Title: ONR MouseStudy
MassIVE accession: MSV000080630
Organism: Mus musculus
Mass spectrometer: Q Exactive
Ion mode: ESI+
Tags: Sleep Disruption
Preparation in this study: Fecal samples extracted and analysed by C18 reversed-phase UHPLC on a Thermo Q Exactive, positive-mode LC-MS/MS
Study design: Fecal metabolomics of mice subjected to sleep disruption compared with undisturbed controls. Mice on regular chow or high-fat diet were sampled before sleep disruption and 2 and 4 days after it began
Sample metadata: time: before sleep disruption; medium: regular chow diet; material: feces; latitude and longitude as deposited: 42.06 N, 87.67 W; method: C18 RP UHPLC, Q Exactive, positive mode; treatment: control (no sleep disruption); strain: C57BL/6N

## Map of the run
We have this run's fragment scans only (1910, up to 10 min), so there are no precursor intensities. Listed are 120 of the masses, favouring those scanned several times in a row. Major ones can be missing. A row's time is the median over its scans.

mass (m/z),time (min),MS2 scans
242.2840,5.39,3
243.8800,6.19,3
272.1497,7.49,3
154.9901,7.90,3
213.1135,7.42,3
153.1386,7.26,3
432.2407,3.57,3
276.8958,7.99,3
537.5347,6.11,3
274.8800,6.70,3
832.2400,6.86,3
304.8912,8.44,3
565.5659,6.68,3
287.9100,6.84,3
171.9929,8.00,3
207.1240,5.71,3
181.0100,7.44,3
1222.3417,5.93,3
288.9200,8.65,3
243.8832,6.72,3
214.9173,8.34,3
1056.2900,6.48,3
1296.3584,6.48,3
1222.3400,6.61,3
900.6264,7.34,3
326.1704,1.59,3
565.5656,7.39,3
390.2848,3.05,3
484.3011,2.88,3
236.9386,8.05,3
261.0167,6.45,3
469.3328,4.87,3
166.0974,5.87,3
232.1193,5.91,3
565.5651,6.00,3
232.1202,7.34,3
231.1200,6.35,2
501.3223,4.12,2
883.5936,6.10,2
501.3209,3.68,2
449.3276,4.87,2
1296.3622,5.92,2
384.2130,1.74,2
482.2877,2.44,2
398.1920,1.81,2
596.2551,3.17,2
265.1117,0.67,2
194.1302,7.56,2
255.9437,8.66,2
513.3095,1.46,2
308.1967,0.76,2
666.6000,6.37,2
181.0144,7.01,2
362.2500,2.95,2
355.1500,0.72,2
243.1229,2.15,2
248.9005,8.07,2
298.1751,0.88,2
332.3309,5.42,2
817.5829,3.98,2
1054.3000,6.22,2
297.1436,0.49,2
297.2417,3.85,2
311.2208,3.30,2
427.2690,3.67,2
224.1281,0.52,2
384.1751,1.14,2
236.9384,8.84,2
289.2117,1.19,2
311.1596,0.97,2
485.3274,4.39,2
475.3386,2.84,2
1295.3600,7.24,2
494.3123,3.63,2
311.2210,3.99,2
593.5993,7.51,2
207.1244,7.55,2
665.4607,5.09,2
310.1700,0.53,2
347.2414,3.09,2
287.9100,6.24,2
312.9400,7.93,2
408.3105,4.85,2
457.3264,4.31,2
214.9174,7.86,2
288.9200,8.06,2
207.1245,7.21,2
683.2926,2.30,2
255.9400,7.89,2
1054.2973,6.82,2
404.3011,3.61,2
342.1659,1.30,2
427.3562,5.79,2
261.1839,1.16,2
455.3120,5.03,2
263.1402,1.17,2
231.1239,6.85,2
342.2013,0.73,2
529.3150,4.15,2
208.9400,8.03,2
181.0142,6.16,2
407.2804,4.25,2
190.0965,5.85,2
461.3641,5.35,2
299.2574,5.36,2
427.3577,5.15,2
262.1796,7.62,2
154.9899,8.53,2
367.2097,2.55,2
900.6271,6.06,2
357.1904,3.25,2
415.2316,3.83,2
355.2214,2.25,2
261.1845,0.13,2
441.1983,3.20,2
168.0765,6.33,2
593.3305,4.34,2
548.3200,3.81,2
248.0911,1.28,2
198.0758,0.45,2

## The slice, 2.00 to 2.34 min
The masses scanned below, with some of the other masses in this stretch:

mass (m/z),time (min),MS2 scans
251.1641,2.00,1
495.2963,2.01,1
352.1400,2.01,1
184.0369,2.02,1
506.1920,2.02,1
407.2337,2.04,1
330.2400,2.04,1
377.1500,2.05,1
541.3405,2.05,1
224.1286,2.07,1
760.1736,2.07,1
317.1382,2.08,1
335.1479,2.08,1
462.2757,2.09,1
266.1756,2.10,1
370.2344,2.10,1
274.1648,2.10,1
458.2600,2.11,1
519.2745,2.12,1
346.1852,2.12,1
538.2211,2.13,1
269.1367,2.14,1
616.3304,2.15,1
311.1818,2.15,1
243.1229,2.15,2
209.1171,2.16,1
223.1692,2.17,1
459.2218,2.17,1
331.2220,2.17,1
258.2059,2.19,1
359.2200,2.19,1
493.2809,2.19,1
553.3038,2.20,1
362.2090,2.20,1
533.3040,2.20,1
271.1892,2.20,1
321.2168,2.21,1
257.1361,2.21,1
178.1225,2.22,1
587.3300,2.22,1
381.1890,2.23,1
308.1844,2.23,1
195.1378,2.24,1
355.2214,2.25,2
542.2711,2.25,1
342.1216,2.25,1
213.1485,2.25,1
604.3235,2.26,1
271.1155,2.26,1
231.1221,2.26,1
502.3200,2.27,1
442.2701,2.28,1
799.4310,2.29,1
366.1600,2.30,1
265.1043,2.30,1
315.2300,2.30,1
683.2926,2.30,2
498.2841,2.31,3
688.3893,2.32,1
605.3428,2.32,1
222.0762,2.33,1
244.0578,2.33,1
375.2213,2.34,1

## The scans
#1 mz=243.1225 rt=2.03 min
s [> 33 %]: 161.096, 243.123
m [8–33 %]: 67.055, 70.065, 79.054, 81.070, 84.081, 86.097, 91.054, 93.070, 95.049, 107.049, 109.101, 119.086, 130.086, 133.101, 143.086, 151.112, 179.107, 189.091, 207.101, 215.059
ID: Neutral losses: 2 H2O to 207.101, 3 H2O to 189.091, CH2O2 + H2O to 179.107, C6H10O5 to 81.070. Low-mass fragments fit 133.101 C10H13+, 119.086 C9H11+, 109.101 C8H13+, 93.070 C7H9+, 91.054 C7H7+, 86.097 C5H12N+, 84.081 C5H10N+, 81.070 C6H9+, 79.054 C6H7+, 70.065 C4H8N+, 67.055 C5H7+. Commonly read as 91.054 (benzyl or tropylium), 86.097 (leucine or isoleucine immonium), 84.081 (lysine or pipecolate immonium), though other structures fit. Tentative formulas, best first: C13H15N4O+ 0.10.

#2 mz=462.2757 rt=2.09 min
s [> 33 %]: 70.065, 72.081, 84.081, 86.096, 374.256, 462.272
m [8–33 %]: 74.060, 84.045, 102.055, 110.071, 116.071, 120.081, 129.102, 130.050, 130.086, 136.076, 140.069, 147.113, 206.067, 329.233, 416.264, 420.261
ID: Low-mass fragments fit 130.050 C5H8NO3+, 120.081 C8H10N+, 116.071 C5H10NO2+, 102.055 C4H8NO2+, 86.096 C5H12N+, 84.081 C5H10N+, 84.045 C4H6NO+, 74.060 C3H8NO+, 72.081 C4H10N+, 70.065 C4H8N+. Commonly read as 120.081 (phenylalanine immonium), 86.096 (leucine or isoleucine immonium), 84.081 (lysine or pipecolate immonium), though other structures fit.

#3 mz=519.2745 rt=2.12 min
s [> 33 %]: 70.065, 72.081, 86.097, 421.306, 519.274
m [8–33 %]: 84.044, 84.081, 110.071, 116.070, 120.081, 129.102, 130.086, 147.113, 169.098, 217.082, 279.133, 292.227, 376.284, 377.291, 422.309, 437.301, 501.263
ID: Neutral losses: H2O to 501.263. Low-mass fragments fit 120.081 C8H10N+, 116.070 C5H10NO2+, 86.097 C5H12N+, 84.081 C5H10N+, 84.044 C4H6NO+, 72.081 C4H10N+, 70.065 C4H8N+. Commonly read as 120.081 (phenylalanine immonium), 86.097 (leucine or isoleucine immonium), 84.081 (lysine or pipecolate immonium), though other structures fit.

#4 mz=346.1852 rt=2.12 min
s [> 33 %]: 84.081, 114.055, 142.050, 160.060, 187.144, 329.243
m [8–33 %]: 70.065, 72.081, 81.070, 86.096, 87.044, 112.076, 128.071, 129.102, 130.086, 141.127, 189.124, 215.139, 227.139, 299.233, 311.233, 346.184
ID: Low-mass fragments fit 142.050 C6H8NO3+, 114.055 C5H8NO2+, 87.044 C4H7O2+, 86.096 C5H12N+, 84.081 C5H10N+, 81.070 C6H9+, 72.081 C4H10N+, 70.065 C4H8N+. Commonly read as 86.096 (leucine or isoleucine immonium), 84.081 (lysine or pipecolate immonium), 70.065 (proline immonium), though other structures fit.

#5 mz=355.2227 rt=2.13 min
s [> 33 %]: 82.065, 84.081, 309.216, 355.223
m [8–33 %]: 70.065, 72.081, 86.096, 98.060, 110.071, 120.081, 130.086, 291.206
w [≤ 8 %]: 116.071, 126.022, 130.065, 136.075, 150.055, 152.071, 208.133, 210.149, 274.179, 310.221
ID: Ion C18H31N2O5+, likely [M+H]+ of C18H30N2O5; structure open.
Annotated peaks:
m/z 70.065 C4H8N+
m/z 72.081 C4H10N+
m/z 82.065 C5H8N+
m/z 84.081 C5H10N+
m/z 86.096 C5H12N+
m/z 98.060 C5H8NO+
m/z 116.071 C5H10NO2+
m/z 120.081 C8H10N+
m/z 130.065 C9H8N+
m/z 130.086 C6H12NO2+
m/z 136.075 C8H10NO+
m/z 150.055 C8H8NO2+
m/z 152.071 C8H10NO2+
m/z 208.133 C12H18NO2+ (loss of C6H13NO3)
m/z 210.149 C12H20NO2+ (loss of C6H11NO3)
m/z 274.179 C17H24NO2+
m/z 291.206 C17H27N2O2+ (loss of CH2O2 + H2O)
m/z 309.216 C17H29N2O3+ (loss of CH2O2)
m/z 355.223 C18H31N2O5+ (precursor)

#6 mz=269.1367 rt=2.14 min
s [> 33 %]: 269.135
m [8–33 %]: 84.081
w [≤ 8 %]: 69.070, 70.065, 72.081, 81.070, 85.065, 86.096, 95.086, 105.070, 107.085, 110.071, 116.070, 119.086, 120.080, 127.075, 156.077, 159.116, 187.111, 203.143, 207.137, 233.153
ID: Neutral losses: C6H10O5 to 107.085. Low-mass fragments fit 119.086 C9H11+, 116.070 C5H10NO2+, 107.085 C8H11+, 95.086 C7H11+, 86.096 C5H12N+, 84.081 C5H10N+, 81.070 C6H9+, 72.081 C4H10N+, 70.065 C4H8N+, 69.070 C5H9+. Commonly read as 86.096 (leucine or isoleucine immonium), 84.081 (lysine or pipecolate immonium), 70.065 (proline immonium), though other structures fit.

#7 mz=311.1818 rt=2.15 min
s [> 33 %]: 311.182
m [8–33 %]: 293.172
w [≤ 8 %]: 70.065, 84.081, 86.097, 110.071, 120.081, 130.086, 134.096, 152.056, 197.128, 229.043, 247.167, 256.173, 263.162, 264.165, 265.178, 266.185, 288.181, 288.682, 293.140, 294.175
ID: Neutral losses: H2O to 293.172, CH2O2 to 265.178, CH2O2 + H2O to 247.167. Low-mass fragments fit 134.096 C9H12N+, 120.081 C8H10N+, 86.097 C5H12N+, 84.081 C5H10N+, 70.065 C4H8N+.

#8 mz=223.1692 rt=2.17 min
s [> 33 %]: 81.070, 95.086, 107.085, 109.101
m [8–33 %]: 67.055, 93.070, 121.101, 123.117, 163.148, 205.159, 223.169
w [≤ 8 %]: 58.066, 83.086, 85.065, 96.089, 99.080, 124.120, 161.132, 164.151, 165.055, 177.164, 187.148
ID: The ion is C14H23O2+.
Annotated peaks:
m/z 67.055 C5H7+ (loss of C9H16O2)
m/z 81.070 C6H9+ (loss of C8H14O2)
m/z 83.086 C6H11+ (loss of C8H12O2)
m/z 93.070 C7H9+ (loss of C7H14O2)
m/z 95.086 C7H11+ (loss of C7H12O2)
m/z 99.080 C6H11O+ (loss of C8H12O)
m/z 107.085 C8H11+ (loss of C6H12O2)
m/z 109.101 C8H13+ (loss of C6H10O2)
m/z 123.117 C9H15+ (loss of C5H8O2)
m/z 163.148 C12H19+ (loss of C2H4O2)
m/z 177.164 C13H21+ (loss of CH2O2)
m/z 187.148 C14H19+ (loss of 2 H2O)
m/z 205.159 C14H21O+ (loss of H2O)
m/z 223.169 C14H23O2+ (precursor)

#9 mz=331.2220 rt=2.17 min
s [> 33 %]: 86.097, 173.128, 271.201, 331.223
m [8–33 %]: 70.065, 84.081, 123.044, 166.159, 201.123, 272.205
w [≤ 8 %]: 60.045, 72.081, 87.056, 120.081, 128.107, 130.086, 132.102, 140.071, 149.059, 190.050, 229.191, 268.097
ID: Tentative composition C16H31N2O5+. Likely class: Carboxylic acids and derivatives.
Annotated peaks:
m/z 60.045 C2H6NO+
m/z 70.065 C4H8N+
m/z 72.081 C4H10N+
m/z 84.081 C5H10N+
m/z 86.097 C5H12N+
m/z 87.056 C3H7N2O+
m/z 120.081 C8H10N+
m/z 123.044 C7H7O2+
m/z 128.107 C7H14NO+
m/z 130.086 C6H12NO2+
m/z 132.102 C6H14NO2+ (loss of C10H17NO3)
m/z 140.071 C7H10NO2+ (loss of C9H21NO3)
m/z 149.059 C9H9O2+
m/z 166.159 C11H20N+ (loss of C5H11NO5)
m/z 173.128 C8H17N2O2+ (loss of C8H14O3)
m/z 201.123 C9H17N2O3+ (loss of C7H14O2)
m/z 229.191 C12H25N2O2+ (loss of C4H6O3)
m/z 271.201 C14H27N2O3+ (loss of C2H4O2)
m/z 331.223 C16H31N2O5+ (precursor)

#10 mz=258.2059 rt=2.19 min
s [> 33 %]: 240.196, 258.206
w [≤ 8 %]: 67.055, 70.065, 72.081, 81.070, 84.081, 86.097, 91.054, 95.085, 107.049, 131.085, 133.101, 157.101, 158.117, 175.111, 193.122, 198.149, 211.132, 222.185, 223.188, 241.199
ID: Ion C14H28NO3+, likely [M+H]+ of C14H27NO3; structure open.
Possible structures for C14H27NO3 [M+H]+ (probability):
CC1NC(CCCCCCCC(=O)O)CCC1O 14%
something else 86%
Annotated peaks:
m/z 67.055 C5H7+ (loss of C9H21NO3)
m/z 70.065 C4H8N+ (loss of C10H20O3)
m/z 72.081 C4H10N+ (loss of C10H18O3)
m/z 81.070 C6H9+ (loss of C8H19NO3)
m/z 84.081 C5H10N+ (loss of C9H18O3)
m/z 86.097 C5H12N+ (loss of C9H16O3)
m/z 95.085 C7H11+ (loss of C7H17NO3)
m/z 107.049 C7H7O+
m/z 133.101 C10H13+
m/z 158.117 C8H16NO2+ (loss of C6H12O)
m/z 198.149 C11H20NO2+ (loss of C3H8O)
m/z 222.185 C14H24NO+ (loss of 2 H2O)
m/z 240.196 C14H26NO2+ (loss of H2O)
m/z 258.206 C14H28NO3+ (precursor)

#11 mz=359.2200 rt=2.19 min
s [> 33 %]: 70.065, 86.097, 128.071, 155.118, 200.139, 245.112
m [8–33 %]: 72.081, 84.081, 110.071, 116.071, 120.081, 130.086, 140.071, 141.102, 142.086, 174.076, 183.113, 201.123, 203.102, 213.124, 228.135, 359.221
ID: Low-mass fragments fit 120.081 C8H10N+, 116.071 C5H10NO2+, 86.097 C5H12N+, 84.081 C5H10N+, 72.081 C4H10N+, 70.065 C4H8N+. Commonly read as 86.097 (leucine or isoleucine immonium), 84.081 (lysine or pipecolate immonium), 70.065 (proline immonium), though other structures fit. Tentative formulas, best first: C17H31N2O6+ 0.26.

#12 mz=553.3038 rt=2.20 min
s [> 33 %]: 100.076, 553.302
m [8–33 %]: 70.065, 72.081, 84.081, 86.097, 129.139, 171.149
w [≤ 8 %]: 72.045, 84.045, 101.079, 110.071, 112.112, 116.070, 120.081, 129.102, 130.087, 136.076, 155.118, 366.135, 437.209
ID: Low-mass fragments fit 129.139 C7H17N2+, 120.081 C8H10N+, 116.070 C5H10NO2+, 86.097 C5H12N+, 84.081 C5H10N+, 72.081 C4H10N+, 70.065 C4H8N+. Commonly read as 70.065 (proline immonium), though other structures fit.

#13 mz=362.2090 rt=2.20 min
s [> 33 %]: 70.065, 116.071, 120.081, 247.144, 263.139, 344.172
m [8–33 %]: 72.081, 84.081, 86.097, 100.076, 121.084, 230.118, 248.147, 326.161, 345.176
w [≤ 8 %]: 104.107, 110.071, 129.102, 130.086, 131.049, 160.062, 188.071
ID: Ion C19H28N3O4+, likely [M+H]+ of C19H27N3O4; structure open. Likely class: Carboxylic acids and derivatives.
Annotated peaks:
m/z 70.065 C4H8N+
m/z 72.081 C4H10N+
m/z 84.081 C5H10N+
m/z 86.097 C5H12N+
m/z 100.076 C5H10NO+
m/z 104.107 C5H14NO+
m/z 110.071 C5H8N3+
m/z 116.071 C5H10NO2+
m/z 120.081 C8H10N+
m/z 129.102 C6H13N2O+
m/z 130.086 C6H12NO2+
m/z 131.049 C9H7O+
m/z 160.062 C6H10NO4+
m/z 188.071 C11H10NO2+ (loss of C8H18N2O2)
m/z 230.118 C14H16NO2+ (loss of C5H12N2O2)
m/z 247.144 C14H19N2O2+ (loss of C5H9NO2)
m/z 263.139 C14H19N2O3+ (loss of C5H9NO)

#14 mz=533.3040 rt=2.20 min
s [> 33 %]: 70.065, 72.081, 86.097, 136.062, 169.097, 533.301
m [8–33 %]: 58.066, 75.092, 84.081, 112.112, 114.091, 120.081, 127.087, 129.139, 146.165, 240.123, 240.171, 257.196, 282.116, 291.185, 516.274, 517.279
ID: The ion is best explained as C21H41N8O8+.
Annotated peaks:
m/z 58.066 C3H8N+
m/z 70.065 C4H8N+
m/z 72.081 C4H10N+
m/z 75.092 C3H11N2+
m/z 84.081 C5H10N+
m/z 86.097 C5H12N+
m/z 112.112 C7H14N+
m/z 114.091 C6H12NO+
m/z 120.081 C8H10N+
m/z 127.087 C6H11N2O+
m/z 129.139 C7H17N2+
m/z 146.165 C7H20N3+
m/z 169.097 C8H13N2O2+
m/z 240.171 C12H22N3O2+
m/z 516.274 C21H38N7O8+ (loss of NH3)
m/z 533.301 C21H41N8O8+ (precursor)

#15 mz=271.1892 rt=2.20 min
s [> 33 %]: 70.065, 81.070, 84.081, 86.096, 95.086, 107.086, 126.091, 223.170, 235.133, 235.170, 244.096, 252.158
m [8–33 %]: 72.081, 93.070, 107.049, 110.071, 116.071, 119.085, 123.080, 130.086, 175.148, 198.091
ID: Neutral losses: 2 H2O to 235.170. Low-mass fragments fit 107.086 C8H11+, 95.086 C7H11+, 93.070 C7H9+, 86.096 C5H12N+, 84.081 C5H10N+, 81.070 C6H9+, 72.081 C4H10N+, 70.065 C4H8N+. Commonly read as 86.096 (leucine or isoleucine immonium), 84.081 (lysine or pipecolate immonium), 70.065 (proline immonium), though other structures fit.

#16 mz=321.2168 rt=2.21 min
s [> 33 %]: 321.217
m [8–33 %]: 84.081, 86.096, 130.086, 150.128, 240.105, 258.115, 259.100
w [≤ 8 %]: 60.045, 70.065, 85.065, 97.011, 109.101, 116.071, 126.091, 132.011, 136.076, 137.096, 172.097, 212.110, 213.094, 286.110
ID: Tentative composition C18H29N2O3+. This scan alone may not settle the call.
Annotated peaks:
m/z 60.045 C2H6NO+
m/z 70.065 C4H8N+
m/z 84.081 C5H10N+
m/z 85.065 C5H9O+
m/z 86.096 C5H12N+
m/z 109.101 C8H13+
m/z 116.071 C5H10NO2+
m/z 126.091 C7H12NO+ (loss of C11H17NO2)
m/z 130.086 C6H12NO2+ (loss of C12H17NO)
m/z 136.076 C8H10NO+ (loss of C10H19NO2)
m/z 137.096 C9H13O+ (loss of C9H16N2O2)
m/z 150.128 C10H16N+ (loss of C8H13NO3)
m/z 172.097 C8H14NO3+ (loss of C10H15N)
m/z 321.217 C18H29N2O3+ (precursor)

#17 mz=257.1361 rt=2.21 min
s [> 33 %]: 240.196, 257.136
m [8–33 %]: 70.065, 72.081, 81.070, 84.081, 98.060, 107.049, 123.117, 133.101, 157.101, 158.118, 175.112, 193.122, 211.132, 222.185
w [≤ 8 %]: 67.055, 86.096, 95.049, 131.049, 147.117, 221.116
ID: Neutral losses: CH2O2 to 211.132. Low-mass fragments fit 157.101 C12H13+, 147.117 C11H15+, 133.101 C10H13+, 123.117 C9H15+, 86.096 C5H12N+, 84.081 C5H10N+, 81.070 C6H9+, 72.081 C4H10N+, 70.065 C4H8N+, 67.055 C5H7+. Commonly read as 84.081 (lysine or pipecolate immonium), 70.065 (proline immonium), though other structures fit.

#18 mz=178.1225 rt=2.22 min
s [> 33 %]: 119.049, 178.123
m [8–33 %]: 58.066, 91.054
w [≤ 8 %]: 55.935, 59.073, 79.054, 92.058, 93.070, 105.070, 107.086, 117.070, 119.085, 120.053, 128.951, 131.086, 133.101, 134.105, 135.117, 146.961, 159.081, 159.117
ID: The ion is C11H16NO+.
Possible structures for C11H16NO [M]+ (probability):
(3-formylphenyl)methyl-trimethylazanium, C[N+](C)(C)Cc1cccc(C=O)c1 8%
(2-formylphenyl)methyl-trimethylazanium, C[N+](C)(C)Cc1ccccc1C=O 5%
something else 87%
Annotated peaks:
m/z 58.066 C3H8N+ (loss of C8H8O)
m/z 91.054 C7H7+ (loss of C4H9NO)
m/z 119.049 C8H7O+ (loss of C3H9N)
m/z 131.086 C10H11+ (loss of CH5NO)
m/z 133.101 C10H13+ (loss of CH3NO)
m/z 135.117 C10H15+ (loss of HNCO)
m/z 178.123 C11H16NO+ (precursor)

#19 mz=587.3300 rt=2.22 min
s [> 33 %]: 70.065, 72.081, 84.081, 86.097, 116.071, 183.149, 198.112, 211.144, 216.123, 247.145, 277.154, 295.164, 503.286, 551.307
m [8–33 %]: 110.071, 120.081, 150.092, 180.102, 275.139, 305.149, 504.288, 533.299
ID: Neutral losses: 2 H2O to 551.307, 3 H2O to 533.299. Low-mass fragments fit 120.081 C8H10N+, 116.071 C5H10NO2+, 86.097 C5H12N+, 84.081 C5H10N+, 72.081 C4H10N+, 70.065 C4H8N+. Commonly read as 120.081 (phenylalanine immonium), 86.097 (leucine or isoleucine immonium), 84.081 (lysine or pipecolate immonium), though other structures fit.

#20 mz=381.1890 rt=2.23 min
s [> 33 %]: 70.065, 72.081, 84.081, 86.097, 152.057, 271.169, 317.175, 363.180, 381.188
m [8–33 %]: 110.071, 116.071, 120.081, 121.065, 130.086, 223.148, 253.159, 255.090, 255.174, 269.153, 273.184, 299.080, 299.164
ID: Neutral losses: H2O to 363.180, CH2O2 + H2O to 317.175. Low-mass fragments fit 120.081 C8H10N+, 116.071 C5H10NO2+, 86.097 C5H12N+, 84.081 C5H10N+, 72.081 C4H10N+, 70.065 C4H8N+. Commonly read as 120.081 (phenylalanine immonium), 86.097 (leucine or isoleucine immonium), 84.081 (lysine or pipecolate immonium), though other structures fit. Tentative formulas, best first: C21H25N4O3+ 0.08.

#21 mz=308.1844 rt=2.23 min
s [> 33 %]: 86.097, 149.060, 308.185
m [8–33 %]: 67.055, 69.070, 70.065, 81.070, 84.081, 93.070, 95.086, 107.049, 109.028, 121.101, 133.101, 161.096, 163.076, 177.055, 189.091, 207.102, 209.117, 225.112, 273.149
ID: The ion is C17H26NO4+.
Annotated peaks:
m/z 67.055 C5H7+
m/z 69.070 C5H9+
m/z 70.065 C4H8N+
m/z 81.070 C6H9+
m/z 84.081 C5H10N+
m/z 86.097 C5H12N+
m/z 93.070 C7H9+
m/z 95.086 C7H11+
m/z 107.049 C7H7O+
m/z 109.028 C6H5O2+ (loss of C11H21NO2)
m/z 133.101 C10H13+ (loss of C7H13NO4)
m/z 149.060 C9H9O2+ (loss of C8H17NO2)
m/z 161.096 C11H13O+ (loss of C6H13NO3)
m/z 163.076 C10H11O2+ (loss of C7H15NO2)
m/z 177.055 C10H9O3+ (loss of C7H17NO)
m/z 189.091 C12H13O2+ (loss of C5H13NO2)
m/z 207.102 C12H15O3+ (loss of C5H11NO)
m/z 209.117 C12H17O3+ (loss of C5H9NO)
m/z 225.112 C12H17O4+ (loss of C5H9N)
m/z 273.149 C17H21O3+ (loss of H2O + NH3)
m/z 308.185 C17H26NO4+ (precursor)

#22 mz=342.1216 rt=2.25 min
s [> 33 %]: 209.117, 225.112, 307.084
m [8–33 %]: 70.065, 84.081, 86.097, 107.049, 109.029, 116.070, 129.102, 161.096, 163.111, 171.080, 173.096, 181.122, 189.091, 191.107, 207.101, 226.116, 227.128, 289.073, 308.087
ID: Tentative composition C12H24NO8S+. Some main peaks are unassigned, so the spectrum may be mixed.

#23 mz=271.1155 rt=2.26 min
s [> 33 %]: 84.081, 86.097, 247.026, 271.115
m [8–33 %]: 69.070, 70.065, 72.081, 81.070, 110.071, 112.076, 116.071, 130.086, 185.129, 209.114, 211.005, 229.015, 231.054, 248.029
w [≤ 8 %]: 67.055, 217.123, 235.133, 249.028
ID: Low-mass fragments fit 116.071 C5H10NO2+, 86.097 C5H12N+, 84.081 C5H10N+, 81.070 C6H9+, 72.081 C4H10N+, 70.065 C4H8N+, 69.070 C5H9+, 67.055 C5H7+. Commonly read as 86.097 (leucine or isoleucine immonium), 84.081 (lysine or pipecolate immonium), 70.065 (proline immonium), though other structures fit.

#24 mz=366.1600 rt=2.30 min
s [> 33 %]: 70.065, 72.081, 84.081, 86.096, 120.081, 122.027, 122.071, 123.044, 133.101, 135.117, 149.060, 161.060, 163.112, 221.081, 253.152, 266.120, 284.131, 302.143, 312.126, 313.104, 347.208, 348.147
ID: Neutral losses: CH2O2 + H2O to 302.143. Low-mass fragments fit 135.117 C10H15+, 133.101 C10H13+, 120.081 C8H10N+, 86.096 C5H12N+, 84.081 C5H10N+, 72.081 C4H10N+, 70.065 C4H8N+. Commonly read as 120.081 (phenylalanine immonium), 86.096 (leucine or isoleucine immonium), 84.081 (lysine or pipecolate immonium), though other structures fit. Tentative formulas, best first: C15H28NO7S+ 0.12.

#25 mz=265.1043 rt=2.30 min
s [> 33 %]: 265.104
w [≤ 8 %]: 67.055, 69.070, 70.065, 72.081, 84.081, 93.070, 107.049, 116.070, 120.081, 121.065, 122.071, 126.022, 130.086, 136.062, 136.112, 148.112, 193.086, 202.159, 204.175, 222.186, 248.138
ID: Neutral losses: C5H7NO3 to 136.062. Low-mass fragments fit 120.081 C8H10N+, 116.070 C5H10NO2+, 93.070 C7H9+, 84.081 C5H10N+, 72.081 C4H10N+, 70.065 C4H8N+, 69.070 C5H9+, 67.055 C5H7+. Commonly read as 120.081 (phenylalanine immonium), 84.081 (lysine or pipecolate immonium), 70.065 (proline immonium), though other structures fit.

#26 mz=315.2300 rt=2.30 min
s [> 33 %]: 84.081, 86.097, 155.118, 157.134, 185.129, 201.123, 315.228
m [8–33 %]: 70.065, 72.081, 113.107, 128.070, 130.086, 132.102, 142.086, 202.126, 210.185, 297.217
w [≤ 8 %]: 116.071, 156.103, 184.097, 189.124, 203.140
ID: Ion C16H31N2O4+, likely [M+H]+ of C16H30N2O4; structure open.
Annotated peaks:
m/z 70.065 C4H8N+
m/z 72.081 C4H10N+
m/z 84.081 C5H10N+
m/z 86.097 C5H12N+
m/z 113.107 C6H13N2+
m/z 116.071 C5H10NO2+ (loss of C11H21NO2)
m/z 128.070 C6H10NO2+ (loss of C10H21NO2)
m/z 130.086 C6H12NO2+ (loss of C10H19NO2)
m/z 132.102 C6H14NO2+ (loss of C10H17NO2)
m/z 142.086 C7H12NO2+ (loss of C9H19NO2)
m/z 155.118 C8H15N2O+ (loss of C8H16O3)
m/z 156.103 C8H14NO2+ (loss of C8H17NO2)
m/z 157.134 C8H17N2O+ (loss of C8H14O3)
m/z 184.097 C9H14NO3+ (loss of C7H17NO)
m/z 185.129 C9H17N2O2+ (loss of C7H14O2)
m/z 189.124 C8H17N2O3+ (loss of C8H14O)
m/z 201.123 C9H17N2O3+ (loss of C7H14O)
m/z 203.140 C9H19N2O3+ (loss of C7H12O)
m/z 210.185 C13H24NO+ (loss of C3H7NO3)
m/z 297.217 C16H29N2O3+ (loss of H2O)
m/z 315.228 C16H31N2O4+ (precursor)

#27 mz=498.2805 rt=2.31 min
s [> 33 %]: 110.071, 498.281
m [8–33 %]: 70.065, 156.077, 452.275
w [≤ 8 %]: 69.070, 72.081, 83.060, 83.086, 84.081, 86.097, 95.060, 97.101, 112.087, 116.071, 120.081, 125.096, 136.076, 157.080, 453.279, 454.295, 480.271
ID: Neutral losses: H2O to 480.271, CH2O2 to 452.275. Tentative formulas, best first: C24H40N3O8+ 0.64; C28H40N3O3S+ 0.10. If right, neutral C24H39N3O8, [M+H]+. Under C24H40N3O8+: fragment formulas: 480.271 C24H38N3O7+, 452.275 C23H38N3O6+, 156.077 C6H10N3O2+, 136.076 C8H10NO+, 125.096 C8H13O+, 120.081 C8H10N+, 116.071 C5H10NO2+, 112.087 C5H10N3+, 110.071 C5H8N3+, 97.101 C7H13+, 95.060 C5H7N2+, 86.097 C5H12N+, 84.081 C5H10N+, 83.086 C6H11+, 83.060 C4H7N2+, 72.081 C4H10N+, 70.065 C4H8N+, 69.070 C5H9+.

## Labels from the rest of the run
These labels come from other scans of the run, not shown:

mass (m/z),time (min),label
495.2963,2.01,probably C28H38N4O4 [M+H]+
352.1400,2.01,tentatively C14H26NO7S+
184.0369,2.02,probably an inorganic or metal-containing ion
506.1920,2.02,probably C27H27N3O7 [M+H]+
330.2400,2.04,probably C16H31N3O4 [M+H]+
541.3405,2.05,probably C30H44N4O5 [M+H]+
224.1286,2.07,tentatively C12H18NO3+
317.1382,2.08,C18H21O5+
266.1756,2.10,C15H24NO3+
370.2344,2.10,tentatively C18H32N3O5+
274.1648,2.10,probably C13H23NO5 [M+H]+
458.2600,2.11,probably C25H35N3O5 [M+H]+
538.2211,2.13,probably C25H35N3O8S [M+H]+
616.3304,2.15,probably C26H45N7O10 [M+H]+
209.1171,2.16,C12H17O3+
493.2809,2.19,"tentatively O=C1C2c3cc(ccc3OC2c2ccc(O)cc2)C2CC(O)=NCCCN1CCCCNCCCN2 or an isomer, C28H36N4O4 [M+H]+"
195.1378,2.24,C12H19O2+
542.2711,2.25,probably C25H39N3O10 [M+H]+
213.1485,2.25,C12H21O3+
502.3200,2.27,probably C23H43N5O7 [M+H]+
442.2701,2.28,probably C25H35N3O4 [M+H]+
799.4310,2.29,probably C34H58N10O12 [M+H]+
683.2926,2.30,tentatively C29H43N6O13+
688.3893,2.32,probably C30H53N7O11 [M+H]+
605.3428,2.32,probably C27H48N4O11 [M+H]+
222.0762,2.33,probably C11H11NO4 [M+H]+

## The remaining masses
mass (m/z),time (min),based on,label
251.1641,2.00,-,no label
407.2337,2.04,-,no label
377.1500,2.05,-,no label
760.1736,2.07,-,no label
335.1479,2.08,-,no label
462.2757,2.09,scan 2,no label
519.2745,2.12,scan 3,no label
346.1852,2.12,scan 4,no label
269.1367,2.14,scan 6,no label
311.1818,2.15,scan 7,no label
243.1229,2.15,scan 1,no label
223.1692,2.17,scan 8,C14H23O2+
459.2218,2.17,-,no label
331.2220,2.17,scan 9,tentatively C16H31N2O5+
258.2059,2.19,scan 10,probably C14H27NO3 [M+H]+
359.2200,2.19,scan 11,no label
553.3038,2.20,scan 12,no label
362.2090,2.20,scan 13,probably C19H27N3O4 [M+H]+
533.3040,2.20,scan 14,C21H41N8O8+
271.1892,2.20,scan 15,no label
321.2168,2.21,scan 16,tentatively C18H29N2O3+
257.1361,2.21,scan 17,no label
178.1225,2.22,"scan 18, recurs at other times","C11H16NO+ (perhaps background, or a peak's tail)"
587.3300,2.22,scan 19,no label
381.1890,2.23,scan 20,no label
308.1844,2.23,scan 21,C17H26NO4+
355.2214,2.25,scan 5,probably C18H30N2O5 [M+H]+
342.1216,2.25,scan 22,tentatively C12H24NO8S+ (the spectrum may be mixed)
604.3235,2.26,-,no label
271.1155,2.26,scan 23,no label
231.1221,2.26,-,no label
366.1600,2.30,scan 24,no label
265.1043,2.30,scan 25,no label
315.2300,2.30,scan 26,probably C16H30N2O4 [M+H]+
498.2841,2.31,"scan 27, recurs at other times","no label (perhaps background, or a peak's tail)"
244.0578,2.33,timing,probably [M+Na]+ of the molecule that gives 222.0762 (C11H11NO4)
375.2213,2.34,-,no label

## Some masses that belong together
- At 2.33 min, 2 masses probably come from one molecule, C11H11NO4: 222.0762 [M+H]+ and 244.0578 [M+Na]+.